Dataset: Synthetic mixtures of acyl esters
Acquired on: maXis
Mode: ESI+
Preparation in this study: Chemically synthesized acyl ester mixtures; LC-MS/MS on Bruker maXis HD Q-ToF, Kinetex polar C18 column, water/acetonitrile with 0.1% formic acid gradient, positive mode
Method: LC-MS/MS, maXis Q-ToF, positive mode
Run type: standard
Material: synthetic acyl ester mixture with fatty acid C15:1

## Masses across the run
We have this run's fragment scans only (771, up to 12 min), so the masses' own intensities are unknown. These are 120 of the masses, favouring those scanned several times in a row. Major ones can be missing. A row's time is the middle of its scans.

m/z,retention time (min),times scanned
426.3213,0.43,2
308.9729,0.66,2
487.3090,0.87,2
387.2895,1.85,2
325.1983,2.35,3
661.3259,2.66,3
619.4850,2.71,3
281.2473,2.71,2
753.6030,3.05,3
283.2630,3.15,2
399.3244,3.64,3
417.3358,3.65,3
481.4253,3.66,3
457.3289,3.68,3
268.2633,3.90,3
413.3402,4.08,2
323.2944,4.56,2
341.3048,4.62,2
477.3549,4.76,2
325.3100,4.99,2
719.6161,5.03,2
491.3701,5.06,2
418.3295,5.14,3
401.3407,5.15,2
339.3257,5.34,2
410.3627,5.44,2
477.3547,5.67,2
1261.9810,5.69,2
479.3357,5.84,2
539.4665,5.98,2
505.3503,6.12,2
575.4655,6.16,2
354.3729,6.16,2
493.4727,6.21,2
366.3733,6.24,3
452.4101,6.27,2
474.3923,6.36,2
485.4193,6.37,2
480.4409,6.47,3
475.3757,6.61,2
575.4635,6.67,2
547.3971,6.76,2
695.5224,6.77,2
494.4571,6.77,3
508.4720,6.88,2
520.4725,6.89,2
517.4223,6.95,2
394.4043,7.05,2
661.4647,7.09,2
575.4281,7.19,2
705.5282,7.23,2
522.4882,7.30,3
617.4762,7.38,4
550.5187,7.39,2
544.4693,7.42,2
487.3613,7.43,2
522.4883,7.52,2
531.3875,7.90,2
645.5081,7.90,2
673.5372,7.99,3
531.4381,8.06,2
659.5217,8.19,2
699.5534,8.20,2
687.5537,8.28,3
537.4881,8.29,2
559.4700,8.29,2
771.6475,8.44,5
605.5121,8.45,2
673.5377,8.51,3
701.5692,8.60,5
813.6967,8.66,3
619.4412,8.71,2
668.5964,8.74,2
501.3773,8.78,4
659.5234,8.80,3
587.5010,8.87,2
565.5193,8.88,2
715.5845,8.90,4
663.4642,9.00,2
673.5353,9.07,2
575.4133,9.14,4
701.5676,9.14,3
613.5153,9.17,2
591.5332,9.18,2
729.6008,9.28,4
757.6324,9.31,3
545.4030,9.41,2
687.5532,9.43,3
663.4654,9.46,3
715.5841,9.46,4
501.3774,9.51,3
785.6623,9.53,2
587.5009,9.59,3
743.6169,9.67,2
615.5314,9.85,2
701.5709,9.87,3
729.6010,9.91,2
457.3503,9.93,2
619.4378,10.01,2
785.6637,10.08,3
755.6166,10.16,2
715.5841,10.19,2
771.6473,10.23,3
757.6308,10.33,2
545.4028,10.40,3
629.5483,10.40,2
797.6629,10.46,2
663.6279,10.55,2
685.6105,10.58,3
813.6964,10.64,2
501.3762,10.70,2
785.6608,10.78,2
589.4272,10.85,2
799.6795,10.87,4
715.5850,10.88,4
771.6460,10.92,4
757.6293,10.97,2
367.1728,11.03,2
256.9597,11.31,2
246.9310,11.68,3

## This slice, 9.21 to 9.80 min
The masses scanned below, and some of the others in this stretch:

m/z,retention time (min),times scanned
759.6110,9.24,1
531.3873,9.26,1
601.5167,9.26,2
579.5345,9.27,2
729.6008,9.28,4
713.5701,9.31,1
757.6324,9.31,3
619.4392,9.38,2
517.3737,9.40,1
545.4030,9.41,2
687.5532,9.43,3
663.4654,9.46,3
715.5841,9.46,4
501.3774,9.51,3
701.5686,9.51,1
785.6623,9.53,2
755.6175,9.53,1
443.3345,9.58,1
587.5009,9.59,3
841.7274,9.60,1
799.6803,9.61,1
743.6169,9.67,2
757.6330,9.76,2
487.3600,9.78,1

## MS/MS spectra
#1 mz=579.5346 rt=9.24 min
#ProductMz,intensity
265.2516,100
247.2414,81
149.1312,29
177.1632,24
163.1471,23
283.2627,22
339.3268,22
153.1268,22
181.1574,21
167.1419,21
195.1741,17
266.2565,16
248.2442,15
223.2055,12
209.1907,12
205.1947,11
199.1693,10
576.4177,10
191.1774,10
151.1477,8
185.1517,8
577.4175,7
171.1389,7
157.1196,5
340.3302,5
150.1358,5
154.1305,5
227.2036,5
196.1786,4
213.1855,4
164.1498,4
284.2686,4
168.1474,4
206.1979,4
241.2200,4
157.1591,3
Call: Composition C37H71O4+; not identified further. (p = 0.99). Likely class: Fatty Acyls.
Peak assignments:
- 149.1312 C11H17+
- 151.1477 C11H19+
- 153.1268 C10H17O+
- 163.1471 C12H19+
- 167.1419 C11H19O+
- 177.1632 C13H21+
- 181.1574 C12H21O+
- 195.1741 C13H23O+
- 199.1693 C12H23O2+
- 205.1947 C15H25+
- 223.2055 C15H27O+
- 247.2414 C18H31+
- 265.2516 C18H33O+
- 283.2627 C18H35O2+

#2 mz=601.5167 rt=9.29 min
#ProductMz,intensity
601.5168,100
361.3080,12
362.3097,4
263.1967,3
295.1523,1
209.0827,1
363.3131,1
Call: [M+Na]+ of C37H70O4; a weak lead is 9-[(Z)-octadec-9-enoyl]oxynonadecanoic acid, CCCCCCCCC=CCCCCCCCC(=O)OC(CCCCCCCCCC)CCCCCCCC(=O)O or something close to it. Another ion of the same compound would help confirm this. (p = 0.52).
Peak assignments:
- 263.1967 C15H28NaO2+
- 361.3080 C24H41O2+
- 601.5168 precursor

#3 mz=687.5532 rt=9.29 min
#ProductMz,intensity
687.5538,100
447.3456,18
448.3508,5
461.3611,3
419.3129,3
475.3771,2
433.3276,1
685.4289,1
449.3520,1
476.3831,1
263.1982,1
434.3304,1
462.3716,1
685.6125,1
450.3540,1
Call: Tentative composition C41H76NaO6+. Another ion of the same compound would help confirm this. (p = 0.66).
Peak assignments:
- 433.3276 C25H46NaO4+
- 447.3456 C28H47O4+
- 461.3611 C29H49O4+
- 475.3771 C30H51O4+
- 687.5538 precursor

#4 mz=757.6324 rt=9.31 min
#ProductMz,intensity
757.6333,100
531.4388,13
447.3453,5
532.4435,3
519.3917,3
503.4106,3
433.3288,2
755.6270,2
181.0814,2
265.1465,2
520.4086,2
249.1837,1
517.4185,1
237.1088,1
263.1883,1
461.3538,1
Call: Tentative composition C48H85O6+.
Peak assignments:
- 249.1837 C16H25O2+
- 433.3288 C27H45O4+
- 447.3453 C28H47O4+
- 520.4086 C32H56O5+•
- 531.4388 C34H59O4+

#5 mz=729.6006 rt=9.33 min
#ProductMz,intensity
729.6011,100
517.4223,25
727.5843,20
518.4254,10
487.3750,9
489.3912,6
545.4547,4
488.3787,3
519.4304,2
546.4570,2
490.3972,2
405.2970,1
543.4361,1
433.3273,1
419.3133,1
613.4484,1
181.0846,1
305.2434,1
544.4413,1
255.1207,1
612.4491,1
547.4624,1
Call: C44H82NaO6+; most likely C44H82O6 as [M+Na]+. No structure assigned. (p = 0.89). Likely class: Glycerolipids. This scan alone may not settle the call.
Peak assignments:
- 419.3133 C26H43O4+
- 433.3273 C25H46NaO4+
- 487.3750 C29H52NaO4+
- 489.3912 C31H53O4+
- 543.4361 C33H60NaO4+
- 545.4547 C35H61O4+
- 729.6011 precursor

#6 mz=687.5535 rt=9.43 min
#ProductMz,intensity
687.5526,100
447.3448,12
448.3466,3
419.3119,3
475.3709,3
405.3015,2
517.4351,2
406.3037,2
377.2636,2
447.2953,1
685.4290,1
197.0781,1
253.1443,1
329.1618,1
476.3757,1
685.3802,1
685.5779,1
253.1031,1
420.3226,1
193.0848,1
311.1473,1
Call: Tentative composition C41H76NaO6+. Another ion of the same compound would help confirm this. (p = 0.59).
Peak assignments:
- 193.0848 C11H13O3+
- 197.0781 C8H14NaO4+
- 253.1031 C11H18NaO5+
- 377.2636 C21H38NaO4+
- 419.3119 C24H44NaO4+
- 447.3448 C28H47O4+
- 687.5526 precursor

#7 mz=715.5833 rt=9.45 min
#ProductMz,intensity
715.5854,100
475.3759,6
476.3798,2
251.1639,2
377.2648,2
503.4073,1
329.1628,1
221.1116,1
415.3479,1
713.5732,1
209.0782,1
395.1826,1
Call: Tentative composition C43H80NaO6+. This scan alone may not settle the call. (p = 0.73).
Peak assignments:
- 209.0782 C9H14NaO4+
- 251.1639 C15H23O3+
- 377.2648 C21H38NaO4+
- 475.3759 C30H51O4+
- 503.4073 C32H55O4+
- 715.5854 precursor

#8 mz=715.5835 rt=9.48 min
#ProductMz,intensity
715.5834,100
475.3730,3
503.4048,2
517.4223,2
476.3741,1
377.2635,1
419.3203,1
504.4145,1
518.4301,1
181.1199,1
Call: C43H80NaO6+; most likely C43H80O6 as [M+Na]+. No structure assigned. (p = 0.72).
Peak assignments:
- 181.1199 C9H18NaO2+
- 377.2635 C21H38NaO4+
- 475.3730 C28H52NaO4+
- 503.4048 C30H56NaO4+
- 715.5834 precursor

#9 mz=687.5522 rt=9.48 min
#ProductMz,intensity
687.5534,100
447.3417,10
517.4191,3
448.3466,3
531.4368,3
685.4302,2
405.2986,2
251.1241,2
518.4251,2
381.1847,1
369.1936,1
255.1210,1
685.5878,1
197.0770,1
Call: Tentative composition C41H76NaO6+.
Peak assignments:
- 197.0770 C8H14NaO4+
- 251.1241 C12H20NaO4+
- 255.1210 C13H19O5+
- 405.2986 C25H41O4+
- 447.3417 C26H48NaO4+
- 517.4191 C31H58NaO4+
- 531.4368 C32H60NaO4+
- 687.5534 precursor

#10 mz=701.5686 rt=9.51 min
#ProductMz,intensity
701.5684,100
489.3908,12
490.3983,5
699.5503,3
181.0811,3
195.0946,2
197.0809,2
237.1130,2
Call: Tentative composition C42H78NaO6+.
Peak assignments:
- 197.0809 C10H13O4+
- 701.5684 precursor

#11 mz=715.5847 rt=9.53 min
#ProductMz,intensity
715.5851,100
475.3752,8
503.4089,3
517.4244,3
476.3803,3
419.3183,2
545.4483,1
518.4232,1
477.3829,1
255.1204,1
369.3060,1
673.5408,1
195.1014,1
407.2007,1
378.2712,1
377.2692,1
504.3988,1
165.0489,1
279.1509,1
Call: C43H80NaO6+; most likely C43H80O6 as [M+Na]+. No structure assigned. (p = 0.71).
Peak assignments:
- 195.1014 C11H15O3+
- 503.4089 C32H55O4+
- 517.4244 C33H57O4+
- 715.5851 precursor

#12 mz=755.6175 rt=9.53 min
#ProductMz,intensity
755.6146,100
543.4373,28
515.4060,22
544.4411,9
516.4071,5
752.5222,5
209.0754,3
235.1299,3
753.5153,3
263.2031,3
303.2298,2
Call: Tentative composition C48H83O6+.
Peak assignments:
- 303.2298 C20H31O2+
- 515.4060 C33H55O4+
- 543.4373 C35H59O4+
- 755.6146 precursor

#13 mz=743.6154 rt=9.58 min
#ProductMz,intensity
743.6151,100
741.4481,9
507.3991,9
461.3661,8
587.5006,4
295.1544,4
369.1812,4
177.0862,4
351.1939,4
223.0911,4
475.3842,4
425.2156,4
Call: Tentative composition C47H83O6+. This scan alone may not settle the call.

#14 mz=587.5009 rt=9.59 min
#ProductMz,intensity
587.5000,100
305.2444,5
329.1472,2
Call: Composition C36H68NaO4+; not identified further. This scan alone may not settle the call. (p = 0.91).
Peak assignments:
- 305.2444 C18H34NaO2+
- 587.5000 precursor

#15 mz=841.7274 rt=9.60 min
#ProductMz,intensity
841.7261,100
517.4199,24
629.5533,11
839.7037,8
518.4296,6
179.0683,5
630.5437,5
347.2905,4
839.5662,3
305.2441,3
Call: Tentative composition C54H97O6+.

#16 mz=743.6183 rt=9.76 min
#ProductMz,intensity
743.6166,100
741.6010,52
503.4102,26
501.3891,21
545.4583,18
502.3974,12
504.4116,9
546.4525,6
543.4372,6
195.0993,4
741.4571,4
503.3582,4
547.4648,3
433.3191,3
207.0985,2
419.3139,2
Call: Tentative composition C47H83O6+.

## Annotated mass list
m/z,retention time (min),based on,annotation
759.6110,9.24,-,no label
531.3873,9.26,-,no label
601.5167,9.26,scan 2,"tentatively 9-[(Z)-octadec-9-enoyl]oxynonadecanoic acid or an isomer, C37H70O4 [M+Na]+"
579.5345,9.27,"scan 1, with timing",probably [M+H]+ of the molecule that gives 601.5167 (tentatively 9-[(Z)-octadec-9-enoyl]oxynonadecanoic acid or an isomer)
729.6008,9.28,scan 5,probably C44H82O6 [M+Na]+
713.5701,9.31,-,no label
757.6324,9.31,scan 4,tentatively C48H85O6+
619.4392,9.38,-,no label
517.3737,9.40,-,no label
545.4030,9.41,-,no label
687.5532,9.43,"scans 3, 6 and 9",tentatively C41H76NaO6+
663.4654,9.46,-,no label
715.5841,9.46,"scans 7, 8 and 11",probably C43H80O6 [M+Na]+
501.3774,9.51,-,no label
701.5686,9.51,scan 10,tentatively C42H78NaO6+
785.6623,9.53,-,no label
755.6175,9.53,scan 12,tentatively C48H83O6+
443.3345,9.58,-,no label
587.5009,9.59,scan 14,probably C36H68NaO4+
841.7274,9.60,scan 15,tentatively C54H97O6+
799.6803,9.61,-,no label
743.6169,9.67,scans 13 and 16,tentatively C47H83O6+
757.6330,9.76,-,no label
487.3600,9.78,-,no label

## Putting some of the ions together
- At 9.26 min, 2 masses probably come from one molecule, tentatively 9-[(Z)-octadec-9-enoyl]oxynonadecanoic acid or an isomer (C37H70O4): 601.5167 [M+Na]+ and 579.5345 [M+H]+.